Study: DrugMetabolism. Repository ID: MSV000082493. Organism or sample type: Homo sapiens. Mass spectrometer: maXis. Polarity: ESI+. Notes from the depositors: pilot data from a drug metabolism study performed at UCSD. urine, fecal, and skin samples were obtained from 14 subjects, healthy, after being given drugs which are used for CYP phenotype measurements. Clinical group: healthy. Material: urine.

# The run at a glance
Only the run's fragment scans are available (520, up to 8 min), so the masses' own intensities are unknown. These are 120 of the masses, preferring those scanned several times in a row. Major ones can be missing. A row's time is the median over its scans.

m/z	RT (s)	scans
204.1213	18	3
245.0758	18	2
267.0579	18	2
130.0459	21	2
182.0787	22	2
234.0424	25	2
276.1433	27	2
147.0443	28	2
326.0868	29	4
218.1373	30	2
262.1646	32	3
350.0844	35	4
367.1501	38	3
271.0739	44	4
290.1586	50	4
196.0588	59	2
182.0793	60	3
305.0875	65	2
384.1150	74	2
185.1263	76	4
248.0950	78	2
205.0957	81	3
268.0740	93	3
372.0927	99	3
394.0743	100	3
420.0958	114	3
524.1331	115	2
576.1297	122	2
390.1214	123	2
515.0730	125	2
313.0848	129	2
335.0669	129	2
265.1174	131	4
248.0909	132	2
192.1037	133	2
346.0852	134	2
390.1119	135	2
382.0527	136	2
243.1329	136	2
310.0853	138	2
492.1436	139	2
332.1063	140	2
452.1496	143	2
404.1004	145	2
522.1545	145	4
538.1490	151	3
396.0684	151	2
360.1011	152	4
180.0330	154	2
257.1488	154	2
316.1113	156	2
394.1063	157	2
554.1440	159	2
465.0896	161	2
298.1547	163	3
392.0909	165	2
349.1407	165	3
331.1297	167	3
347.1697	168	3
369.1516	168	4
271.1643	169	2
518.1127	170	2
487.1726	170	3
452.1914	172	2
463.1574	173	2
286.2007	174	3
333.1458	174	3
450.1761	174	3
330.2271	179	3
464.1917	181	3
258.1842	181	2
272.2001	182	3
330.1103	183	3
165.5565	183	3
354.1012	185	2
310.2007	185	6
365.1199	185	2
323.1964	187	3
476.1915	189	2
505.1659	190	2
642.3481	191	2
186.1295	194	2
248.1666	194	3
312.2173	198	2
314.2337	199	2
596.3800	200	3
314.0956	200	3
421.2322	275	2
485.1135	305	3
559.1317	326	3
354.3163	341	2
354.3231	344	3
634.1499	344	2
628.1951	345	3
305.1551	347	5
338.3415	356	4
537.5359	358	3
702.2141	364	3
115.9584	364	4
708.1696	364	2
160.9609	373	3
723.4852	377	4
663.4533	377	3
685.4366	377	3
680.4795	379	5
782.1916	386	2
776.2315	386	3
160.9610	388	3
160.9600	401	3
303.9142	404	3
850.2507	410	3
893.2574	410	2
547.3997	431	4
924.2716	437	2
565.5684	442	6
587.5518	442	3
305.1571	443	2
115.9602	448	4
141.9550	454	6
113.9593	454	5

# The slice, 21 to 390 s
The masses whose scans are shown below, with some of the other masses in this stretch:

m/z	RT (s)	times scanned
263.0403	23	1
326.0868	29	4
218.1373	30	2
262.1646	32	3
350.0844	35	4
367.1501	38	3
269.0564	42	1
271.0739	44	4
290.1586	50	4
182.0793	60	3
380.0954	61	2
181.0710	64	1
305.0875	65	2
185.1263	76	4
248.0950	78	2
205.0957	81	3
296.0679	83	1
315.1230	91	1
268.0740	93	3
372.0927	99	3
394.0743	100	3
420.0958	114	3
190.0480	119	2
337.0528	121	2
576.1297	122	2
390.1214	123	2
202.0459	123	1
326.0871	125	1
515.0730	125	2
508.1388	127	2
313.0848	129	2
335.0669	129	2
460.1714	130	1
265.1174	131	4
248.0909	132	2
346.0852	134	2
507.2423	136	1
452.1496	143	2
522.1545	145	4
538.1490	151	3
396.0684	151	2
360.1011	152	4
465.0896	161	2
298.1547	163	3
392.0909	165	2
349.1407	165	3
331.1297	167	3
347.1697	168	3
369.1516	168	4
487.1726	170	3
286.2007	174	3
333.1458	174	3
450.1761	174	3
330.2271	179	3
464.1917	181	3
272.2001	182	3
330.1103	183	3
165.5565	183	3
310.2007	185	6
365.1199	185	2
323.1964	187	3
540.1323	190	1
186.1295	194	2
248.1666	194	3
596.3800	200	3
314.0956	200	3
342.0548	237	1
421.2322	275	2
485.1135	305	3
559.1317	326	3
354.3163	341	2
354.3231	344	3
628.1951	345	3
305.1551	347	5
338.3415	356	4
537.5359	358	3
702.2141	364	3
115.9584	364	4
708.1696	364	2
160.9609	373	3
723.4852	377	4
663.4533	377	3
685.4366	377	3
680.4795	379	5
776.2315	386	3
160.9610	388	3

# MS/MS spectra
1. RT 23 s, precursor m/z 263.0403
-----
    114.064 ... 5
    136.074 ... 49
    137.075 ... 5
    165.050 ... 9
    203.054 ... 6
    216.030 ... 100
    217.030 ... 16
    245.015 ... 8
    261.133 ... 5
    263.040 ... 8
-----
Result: Tentatively tyrosine O-sulfate, NC(Cc1ccc(OS(=O)(=O)O)cc1)C(=O)O (C9H11NO6S, [M+H]+). Class: Carboxylic acids and derivatives. What was isolated is the M+1 isotope of that ion.

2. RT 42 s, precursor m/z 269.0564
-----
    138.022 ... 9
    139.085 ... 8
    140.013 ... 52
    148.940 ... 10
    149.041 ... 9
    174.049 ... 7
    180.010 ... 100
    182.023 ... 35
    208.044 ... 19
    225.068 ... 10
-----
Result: Tentative composition C11H13N2O4S+. This scan alone may not settle the call.
Annotated peaks: 138.022 C3H8NO3S+ (C8H5NO lost); 139.085 C7H11N2O+ (C4H2O3S lost); 149.041 C9H9S+ (C2H4N2O4 lost); 180.010 C8H6NO2S+ (C3H7NO2 lost); 225.068 C10H13N2O2S+ (CO2 lost)

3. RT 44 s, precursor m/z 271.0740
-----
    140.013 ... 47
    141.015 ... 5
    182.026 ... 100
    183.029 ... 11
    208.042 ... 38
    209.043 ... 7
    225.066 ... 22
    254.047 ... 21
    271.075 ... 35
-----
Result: [M+H]+ of C11H14N2O4S, probably 3-(Cystein-S-yl)paracetamol, CC(=O)Nc1ccc(O)c(SCC(N)C(=O)O)c1. Class: Carboxylic acids and derivatives.
Structure candidates for C11H14N2O4S [M+H]+, most likely first: 3-(Cystein-S-yl)paracetamol, CC(=O)Nc1ccc(O)c(SCC(N)C(=O)O)c1 0.76; something else 0.24
Annotated peaks: 182.026 C8H8NO2S+ (piece *Sc1cc(NC(C)=O)ccc1O); 208.042 C10H10NO2S+ (CH5NO2 lost); 225.066 C10H13N2O2S+ (CH2O2 lost); 254.047 C11H12NO4S+ (NH3 lost); 271.075 C11H15N2O4S+ (precursor)

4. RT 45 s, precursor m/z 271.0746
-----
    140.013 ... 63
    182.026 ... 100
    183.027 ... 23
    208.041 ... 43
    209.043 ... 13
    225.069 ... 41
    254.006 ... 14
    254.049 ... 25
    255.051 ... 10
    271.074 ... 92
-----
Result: [M+H]+ of C11H14N2O4S, probably 3-(Cystein-S-yl)paracetamol, CC(=O)Nc1ccc(O)c(SCC(N)C(=O)O)c1. Class: Carboxylic acids and derivatives.
Structure candidates for C11H14N2O4S [M+H]+, most likely first: 3-(Cystein-S-yl)paracetamol, CC(=O)Nc1ccc(O)c(SCC(N)C(=O)O)c1 0.74; something else 0.26
Annotated peaks: 182.026 C8H8NO2S+ (piece *Sc1cc(NC(C)=O)ccc1O); 208.041 C10H10NO2S+ (CH5NO2 lost); 225.069 C10H13N2O2S+ (CH2O2 lost); 254.049 C11H12NO4S+ (NH3 lost); 271.074 C11H15N2O4S+ (precursor)

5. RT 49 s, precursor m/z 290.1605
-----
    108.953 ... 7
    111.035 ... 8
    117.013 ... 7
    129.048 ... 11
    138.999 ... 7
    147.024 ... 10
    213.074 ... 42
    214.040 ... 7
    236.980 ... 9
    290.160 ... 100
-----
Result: Ion formula C13H24NO6+; adduct and structure open. This scan alone may not settle the call.

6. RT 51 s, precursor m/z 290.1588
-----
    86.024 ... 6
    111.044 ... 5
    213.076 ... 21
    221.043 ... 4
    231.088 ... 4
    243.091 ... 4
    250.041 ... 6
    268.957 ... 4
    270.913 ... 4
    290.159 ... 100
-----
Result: Ion formula C13H24NO6+; adduct and structure open. This scan alone may not settle the call.

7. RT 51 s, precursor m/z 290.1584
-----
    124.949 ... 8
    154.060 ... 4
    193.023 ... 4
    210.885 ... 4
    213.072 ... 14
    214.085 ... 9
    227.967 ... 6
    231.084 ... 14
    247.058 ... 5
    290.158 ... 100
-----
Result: Tentative composition C13H24NO6+.

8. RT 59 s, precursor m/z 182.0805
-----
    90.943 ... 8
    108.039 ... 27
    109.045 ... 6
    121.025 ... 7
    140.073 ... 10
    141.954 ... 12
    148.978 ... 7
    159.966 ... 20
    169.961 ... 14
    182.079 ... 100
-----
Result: Ion formula C9H12NO3+; adduct and structure open. This scan alone may not settle the call.

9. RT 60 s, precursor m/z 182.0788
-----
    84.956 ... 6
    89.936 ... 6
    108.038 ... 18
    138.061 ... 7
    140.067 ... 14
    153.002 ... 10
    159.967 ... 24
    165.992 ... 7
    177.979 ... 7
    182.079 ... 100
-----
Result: Tentative composition C7H13NNaO3+. Another ion of the same compound would help confirm this.

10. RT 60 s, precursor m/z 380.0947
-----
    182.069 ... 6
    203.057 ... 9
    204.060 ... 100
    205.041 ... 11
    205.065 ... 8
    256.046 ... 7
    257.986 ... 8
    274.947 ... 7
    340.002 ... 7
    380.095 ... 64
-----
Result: Mass differences fit C6H8O6 to 204.060. Tentative formulas, best first: C18H17ClF2N3O2+ 0.21; C17H17F2N3O3P+ 0.13.

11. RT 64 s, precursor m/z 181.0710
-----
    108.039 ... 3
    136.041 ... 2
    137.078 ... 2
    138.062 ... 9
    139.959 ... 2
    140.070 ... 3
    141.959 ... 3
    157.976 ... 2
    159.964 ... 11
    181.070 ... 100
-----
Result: Ion formula C7H9N4O2+; adduct and structure open. This scan alone may not settle the call.

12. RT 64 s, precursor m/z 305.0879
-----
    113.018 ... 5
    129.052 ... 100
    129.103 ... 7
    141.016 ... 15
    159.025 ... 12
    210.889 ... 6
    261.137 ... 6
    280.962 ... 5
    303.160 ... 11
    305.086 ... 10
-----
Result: Tentative composition C12H17O9+. This scan alone may not settle the call. Some main peaks are unassigned, so the spectrum may be mixed.

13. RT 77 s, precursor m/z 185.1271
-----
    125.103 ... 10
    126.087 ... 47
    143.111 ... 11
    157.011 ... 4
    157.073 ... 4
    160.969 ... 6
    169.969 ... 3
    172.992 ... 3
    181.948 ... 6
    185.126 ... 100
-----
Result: Ion formula C9H17N2O2+; adduct and structure open. This scan alone may not settle the call.

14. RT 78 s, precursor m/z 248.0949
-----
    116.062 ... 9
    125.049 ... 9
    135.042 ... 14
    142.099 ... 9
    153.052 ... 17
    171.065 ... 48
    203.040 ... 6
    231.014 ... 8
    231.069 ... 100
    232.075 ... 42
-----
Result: Tentative composition C10H18NO4S+. This scan alone may not settle the call.
Annotated peaks: 135.042 C8H7O2+; 153.052 C8H9O3+; 171.065 C8H11O4+ (C2H7NS lost); 231.069 C10H15O4S+ (NH3 lost)

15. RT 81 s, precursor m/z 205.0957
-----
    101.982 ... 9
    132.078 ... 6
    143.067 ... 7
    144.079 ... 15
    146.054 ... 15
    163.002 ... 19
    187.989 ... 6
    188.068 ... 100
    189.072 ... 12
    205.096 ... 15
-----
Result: [M+H]+ of C11H12N2O2, probably Tryptophan, NC(Cc1c[nH]c2ccccc12)C(=O)O. Class: Indoles and derivatives. This scan alone may not settle the call.
Structure candidates for C11H12N2O2 [M+H]+, most likely first: Tryptophan, NC(Cc1c[nH]c2ccccc12)C(=O)O 0.87; something else 0.13
Annotated peaks: 144.079 C10H10N+ (CH3NO2 lost); 188.068 C11H10NO2+ (NH3 lost); 205.096 C11H13N2O2+ (precursor)

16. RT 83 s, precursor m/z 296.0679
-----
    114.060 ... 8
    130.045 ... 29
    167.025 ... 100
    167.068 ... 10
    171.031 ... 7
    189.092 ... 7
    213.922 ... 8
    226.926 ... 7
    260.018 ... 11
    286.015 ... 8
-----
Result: Mass differences fit C5H7NO3 to 167.025. Tentative formulas, best first: C11H16NNaO5P+ 0.09.

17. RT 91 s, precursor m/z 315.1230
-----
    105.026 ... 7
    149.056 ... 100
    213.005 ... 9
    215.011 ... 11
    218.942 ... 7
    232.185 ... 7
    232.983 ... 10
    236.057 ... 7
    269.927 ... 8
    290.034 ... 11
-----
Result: Tentative composition C18H19O5+. This scan alone may not settle the call. Some main peaks are unassigned, so the spectrum may be mixed.

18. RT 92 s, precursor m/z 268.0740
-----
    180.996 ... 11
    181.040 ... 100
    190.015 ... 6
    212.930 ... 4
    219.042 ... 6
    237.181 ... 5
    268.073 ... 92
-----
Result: Tentatively COc1ccc2nc(SCC(N)C(=O)O)[nH]c2c1 (C11H13N3O3S, [M+H]+). This scan alone may not settle the call.
Structure candidates for C11H13N3O3S [M+H]+, most likely first: COc1ccc2nc(SCC(N)C(=O)O)[nH]c2c1 0.66; something else 0.34
Annotated peaks: 180.996 C8H5O3S+ (C3H9N3 lost); 268.073 C11H14N3O3S+ (precursor)

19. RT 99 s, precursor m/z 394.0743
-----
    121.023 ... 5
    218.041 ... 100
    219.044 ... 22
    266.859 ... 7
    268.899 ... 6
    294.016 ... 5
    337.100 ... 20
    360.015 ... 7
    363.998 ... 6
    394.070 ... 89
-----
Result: C15H17NNaO10+; most likely C15H17NO10 as [M+Na]+. No structure assigned. This scan alone may not settle the call.
Structure candidates for C15H17NO10 [M+Na]+, most likely first: O=C(O)CNC(=O)c1ccccc1OC1OC(C(=O)O)C(O)C(O)C1O 0.18; salicyluric beta-glucuronide, O=C(CNC(=O)c1ccccc1O)OC1OC(C(=O)O)C(O)C(O)C1O 0.03; something else 0.79
Annotated peaks: 218.041 C9H9NNaO4+ (C6H8O6 lost); 394.070 C15H17NNaO10+ (precursor)

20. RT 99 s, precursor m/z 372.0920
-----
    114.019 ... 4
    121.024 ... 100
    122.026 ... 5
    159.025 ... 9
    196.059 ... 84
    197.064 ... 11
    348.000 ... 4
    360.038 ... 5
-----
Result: Comes out with scan 19, and together they fit one molecule, C15H17NO10, as [M+Na]+ there and [M+H]+ here. So this ion is probably C15H18NO10+.

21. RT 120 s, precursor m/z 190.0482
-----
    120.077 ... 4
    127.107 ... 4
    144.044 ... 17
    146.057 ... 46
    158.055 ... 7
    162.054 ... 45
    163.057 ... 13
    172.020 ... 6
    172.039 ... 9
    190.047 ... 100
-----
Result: Mass differences fit CO to 162.054, CO2 to 146.057.

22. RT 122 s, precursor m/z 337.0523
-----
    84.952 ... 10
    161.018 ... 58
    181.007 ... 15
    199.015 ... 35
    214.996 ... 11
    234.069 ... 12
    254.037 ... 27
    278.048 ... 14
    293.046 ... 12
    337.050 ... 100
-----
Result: Tentative composition C13H14NaO9+. This scan alone may not settle the call.

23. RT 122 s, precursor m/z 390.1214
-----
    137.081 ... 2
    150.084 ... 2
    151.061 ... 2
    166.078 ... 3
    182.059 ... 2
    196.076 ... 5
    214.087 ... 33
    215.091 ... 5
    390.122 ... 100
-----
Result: C16H24NO8S+; most likely C16H24NO8S as [M]+. No structure assigned. Class: Cinnamic acids and derivatives. This scan alone may not settle the call.
Structure candidates for C16H24NO8S [M]+, most likely first: COc1cc(C=CC(=O)OCC[N+](C)(C)C)cc(OC)c1OS(=O)(=O)O (in silico) 0.13; something else 0.87
Annotated peaks: 137.081 C5H13O4+; 151.061 C5H11O5+; 182.059 C12H8NO+; 214.087 C10H16NO2S+ (C6H8O6 lost); 390.122 C16H24NO8S+ (precursor)

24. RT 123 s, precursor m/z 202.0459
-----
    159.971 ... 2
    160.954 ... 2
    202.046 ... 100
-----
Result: Ion formula C9H9NNaO3+; adduct and structure open. Another ion of the same compound would help confirm this.

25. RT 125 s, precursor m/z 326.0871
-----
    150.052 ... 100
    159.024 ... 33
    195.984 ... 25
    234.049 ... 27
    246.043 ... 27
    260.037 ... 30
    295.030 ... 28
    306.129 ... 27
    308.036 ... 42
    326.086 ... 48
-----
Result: Ion formula C14H16NO8+; adduct and structure open. This scan alone may not settle the call.

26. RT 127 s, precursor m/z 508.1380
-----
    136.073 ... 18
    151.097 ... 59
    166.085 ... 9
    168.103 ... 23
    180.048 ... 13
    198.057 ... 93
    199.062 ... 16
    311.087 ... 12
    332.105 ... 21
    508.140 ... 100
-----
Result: Tentative composition C22H26N3O9S+.
Structure candidates for C22H25N3O9S [M+H]+, most likely first: COc1c(C)cnc(CS(=O)c2nc3ccc(OC4OC(C(=O)O)C(O)C(O)C4O)cc3[nH]2)c1C (in silico) 0.14; something else 0.86
Annotated peaks: 151.097 C6H15O4+; 166.085 C9H12NO2+; 168.103 C9H14NO2+; 198.057 C9H12NO2S+; 332.105 C16H18N3O3S+ (C6H8O6 lost); 508.140 C22H26N3O9S+ (precursor)

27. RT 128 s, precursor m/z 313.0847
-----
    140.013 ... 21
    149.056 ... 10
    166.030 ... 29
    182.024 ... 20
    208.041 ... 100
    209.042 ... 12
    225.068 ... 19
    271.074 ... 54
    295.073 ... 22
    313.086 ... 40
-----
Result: [M+H]+ of C13H16N2O5S, probably Acetaminophen mercapturate, CC(=O)Nc1ccc(O)c(SCC(NC(C)=O)C(=O)O)c1. Class: Carboxylic acids and derivatives.
Structure candidates for C13H16N2O5S [M+H]+, most likely first: Acetaminophen mercapturate, CC(=O)Nc1ccc(O)c(SCC(NC(C)=O)C(=O)O)c1 0.73; something else 0.27
Annotated peaks: 149.056 C4H9N2O4+ (C9H8OS lost); 225.068 C10H13N2O2S+ (C3H4O3 lost); 271.074 C11H15N2O4S+ (C2H2O lost); 295.073 C13H15N2O4S+ (H2O lost); 313.086 C13H17N2O5S+ (precursor)

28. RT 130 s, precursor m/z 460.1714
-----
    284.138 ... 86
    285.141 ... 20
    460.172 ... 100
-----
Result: Mass differences fit C6H8O6 to 284.138. Tentative formulas, best first: C22H26N3O8+ 0.19; C23H30N3O3S2+ 0.08.

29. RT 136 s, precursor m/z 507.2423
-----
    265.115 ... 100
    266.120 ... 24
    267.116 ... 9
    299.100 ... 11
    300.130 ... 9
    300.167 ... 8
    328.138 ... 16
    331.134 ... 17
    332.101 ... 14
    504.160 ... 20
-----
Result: Tentative composition C22H36N4NaO8+. This scan alone may not settle the call.
Annotated peaks: 300.130 C14H19N3NaO3+

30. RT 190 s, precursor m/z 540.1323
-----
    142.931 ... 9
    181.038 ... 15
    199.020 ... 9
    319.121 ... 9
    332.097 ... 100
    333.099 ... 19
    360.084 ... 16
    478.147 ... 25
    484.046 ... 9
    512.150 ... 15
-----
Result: Tentative formulas, best first: C27H26NO9S+ 0.13.

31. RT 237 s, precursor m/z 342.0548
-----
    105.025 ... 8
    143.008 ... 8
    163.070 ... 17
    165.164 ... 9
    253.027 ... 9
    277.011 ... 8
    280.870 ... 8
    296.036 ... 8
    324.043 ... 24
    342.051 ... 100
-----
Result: Mass differences fit H2O to 324.043.

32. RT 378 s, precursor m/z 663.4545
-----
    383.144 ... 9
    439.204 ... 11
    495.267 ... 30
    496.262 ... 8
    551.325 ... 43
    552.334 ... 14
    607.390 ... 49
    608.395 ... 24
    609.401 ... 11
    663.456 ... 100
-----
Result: Putatively Tris(2,4-di-tert-butylphenyl)phosphate (C42H63O4P, [M+H]+): CC(C)(C)c1ccc(OP(=O)(Oc2ccc(C(C)(C)C)cc2C(C)(C)C)Oc2ccc(C(C)(C)C)cc2C(C)(C)C)c(C(C)(C)C)c1. (Organic phosphoric acids and derivatives).
Annotated peaks: 439.204 C26H32O4P+; 495.267 C30H40O4P+ (C12H24 lost); 551.325 C34H48O4P+ (C8H16 lost); 607.390 C38H56O4P+ (C4H8 lost); 663.456 C42H64O4P+ (precursor)

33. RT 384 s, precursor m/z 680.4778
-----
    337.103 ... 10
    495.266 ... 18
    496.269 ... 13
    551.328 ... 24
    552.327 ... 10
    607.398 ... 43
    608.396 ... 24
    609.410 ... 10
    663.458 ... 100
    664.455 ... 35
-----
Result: Elutes with scan 32, and the two masses fit one molecule, C42H63O4P, as [M+H]+ there and [M+NH4]+ here. Tentatively Tris(2,4-di-tert-butylphenyl)phosphate, CC(C)(C)c1ccc(OP(=O)(Oc2ccc(C(C)(C)C)cc2C(C)(C)C)Oc2ccc(C(C)(C)C)cc2C(C)(C)C)c(C(C)(C)C)c1 (C42H63O4P, [M+NH4]+). This scan alone may not settle the call.
Structure candidates for C42H63O4P [M+NH4]+, most likely first: Tris(2,4-di-tert-butylphenyl)phosphate, CC(C)(C)c1ccc(OP(=O)(Oc2ccc(C(C)(C)C)cc2C(C)(C)C)Oc2ccc(C(C)(C)C)cc2C(C)(C)C)c(C(C)(C)C)c1 0.59; something else 0.41
Annotated peaks: 495.266 C30H40O4P+ (C12H27N lost); 551.328 C34H48O4P+ (C8H19N lost); 609.410 C38H58O4P+ (C4H9N lost); 663.458 C42H64O4P+ (NH3 lost)

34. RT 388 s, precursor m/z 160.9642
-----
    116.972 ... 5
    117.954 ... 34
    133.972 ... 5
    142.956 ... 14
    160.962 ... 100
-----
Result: Reads as inorganic or metal-containing ion.

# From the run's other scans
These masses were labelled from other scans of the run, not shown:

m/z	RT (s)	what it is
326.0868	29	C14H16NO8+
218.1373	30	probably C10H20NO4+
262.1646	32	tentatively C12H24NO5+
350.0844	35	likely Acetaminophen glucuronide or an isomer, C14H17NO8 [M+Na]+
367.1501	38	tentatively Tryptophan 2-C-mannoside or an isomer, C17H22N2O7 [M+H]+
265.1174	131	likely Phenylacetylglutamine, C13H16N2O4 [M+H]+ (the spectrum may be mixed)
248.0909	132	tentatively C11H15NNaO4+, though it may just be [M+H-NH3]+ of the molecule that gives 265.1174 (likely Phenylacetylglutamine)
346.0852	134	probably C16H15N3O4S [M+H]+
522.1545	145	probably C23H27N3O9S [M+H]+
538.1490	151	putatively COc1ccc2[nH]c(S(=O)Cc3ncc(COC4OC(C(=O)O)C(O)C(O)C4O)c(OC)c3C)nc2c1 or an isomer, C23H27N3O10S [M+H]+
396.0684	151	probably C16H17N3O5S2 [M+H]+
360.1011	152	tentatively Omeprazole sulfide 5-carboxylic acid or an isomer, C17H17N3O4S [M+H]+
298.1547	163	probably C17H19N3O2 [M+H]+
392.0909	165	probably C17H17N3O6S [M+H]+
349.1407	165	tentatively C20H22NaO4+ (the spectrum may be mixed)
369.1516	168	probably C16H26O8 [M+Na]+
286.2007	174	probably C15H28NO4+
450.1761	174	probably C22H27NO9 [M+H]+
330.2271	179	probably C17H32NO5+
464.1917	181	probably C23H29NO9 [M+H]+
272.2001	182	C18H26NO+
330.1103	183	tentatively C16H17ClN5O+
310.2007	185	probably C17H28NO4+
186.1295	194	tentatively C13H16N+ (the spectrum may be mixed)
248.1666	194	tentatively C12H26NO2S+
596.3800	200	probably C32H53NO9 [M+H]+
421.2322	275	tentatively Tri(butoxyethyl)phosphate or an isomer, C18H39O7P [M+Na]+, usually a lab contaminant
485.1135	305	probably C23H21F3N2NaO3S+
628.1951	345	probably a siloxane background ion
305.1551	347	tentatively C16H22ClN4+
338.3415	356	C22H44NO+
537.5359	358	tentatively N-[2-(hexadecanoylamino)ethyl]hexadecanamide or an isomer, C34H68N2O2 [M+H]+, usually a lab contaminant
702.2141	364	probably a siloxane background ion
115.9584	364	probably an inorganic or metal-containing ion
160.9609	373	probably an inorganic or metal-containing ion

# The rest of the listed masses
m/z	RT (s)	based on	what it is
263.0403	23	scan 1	perhaps an isotope peak of C9H12NO6S+
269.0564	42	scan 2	tentatively C11H13N2O4S+
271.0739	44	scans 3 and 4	likely 3-(Cystein-S-yl)paracetamol, C11H14N2O4S [M+H]+
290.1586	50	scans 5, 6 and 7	probably C13H24NO6+
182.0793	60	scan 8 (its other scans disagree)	probably C9H12NO3+
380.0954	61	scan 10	not assigned
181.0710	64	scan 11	probably C7H9N4O2+
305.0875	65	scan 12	tentatively C12H17O9+ (the spectrum may be mixed)
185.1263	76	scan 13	probably C9H17N2O2+
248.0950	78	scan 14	tentatively C10H18NO4S+
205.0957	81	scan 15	likely Tryptophan, C11H12N2O2 [M+H]+
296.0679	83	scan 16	not assigned
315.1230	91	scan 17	tentatively C18H19O5+ (the spectrum may be mixed)
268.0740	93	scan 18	tentatively COc1ccc2nc(SCC(N)C(=O)O)[nH]c2c1, C11H13N3O3S [M+H]+
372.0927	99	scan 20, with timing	probably [M+H]+ of the molecule that gives 394.0743 (C15H17NO10)
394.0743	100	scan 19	probably C15H17NO10 [M+Na]+
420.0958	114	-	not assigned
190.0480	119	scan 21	not assigned
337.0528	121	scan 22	tentatively C13H14NaO9+
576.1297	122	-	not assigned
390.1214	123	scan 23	probably C16H24NO8S [M]+
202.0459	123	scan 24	probably C9H9NNaO3+
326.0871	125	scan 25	probably C14H16NO8+
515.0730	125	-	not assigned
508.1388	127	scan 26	tentatively C22H26N3O9S+
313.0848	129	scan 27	likely Acetaminophen mercapturate, C13H16N2O5S [M+H]+
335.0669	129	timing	probably [M+Na]+ of the molecule that gives 313.0848 (likely Acetaminophen mercapturate)
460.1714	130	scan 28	not assigned
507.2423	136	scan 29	tentatively C22H36N4NaO8+
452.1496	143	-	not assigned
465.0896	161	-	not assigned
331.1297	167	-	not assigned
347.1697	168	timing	probably [M+H]+ of the molecule that gives 369.1516 (C16H26O8)
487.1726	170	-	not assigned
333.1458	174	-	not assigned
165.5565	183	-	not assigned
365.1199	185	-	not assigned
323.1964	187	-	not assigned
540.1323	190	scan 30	not assigned
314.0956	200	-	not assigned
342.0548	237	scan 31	not assigned
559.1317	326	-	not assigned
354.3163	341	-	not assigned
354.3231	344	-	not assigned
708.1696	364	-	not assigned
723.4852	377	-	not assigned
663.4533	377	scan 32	putatively Tris(2,4-di-tert-butylphenyl)phosphate, C42H63O4P [M+H]+, usually a lab contaminant
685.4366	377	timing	probably [M+Na]+ of the molecule that gives 663.4533 (putatively Tris(2,4-di-tert-butylphenyl)phosphate), usually a lab contaminant
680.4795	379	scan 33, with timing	probably [M+NH4]+ of the molecule that gives 663.4533 (putatively Tris(2,4-di-tert-butylphenyl)phosphate), usually a lab contaminant
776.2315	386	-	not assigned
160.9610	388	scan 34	probably an inorganic or metal-containing ion

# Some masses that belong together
- At 100 s, 2 masses probably come from one molecule, C15H17NO10: 394.0743 [M+Na]+ and 372.0927 [M+H]+.
- At 129 s, 2 masses probably come from one molecule, likely Acetaminophen mercapturate (C13H16N2O5S): 313.0848 [M+H]+ and 335.0669 [M+Na]+.
- At 168 s, 2 masses probably come from one molecule, C16H26O8: 369.1516 [M+Na]+ and 347.1697 [M+H]+.
- At 377 s, 3 masses probably come from one molecule, putatively Tris(2,4-di-tert-butylphenyl)phosphate (C42H63O4P), usually a lab contaminant: 663.4533 [M+H]+, 685.4366 [M+Na]+ and 680.4795 [M+NH4]+.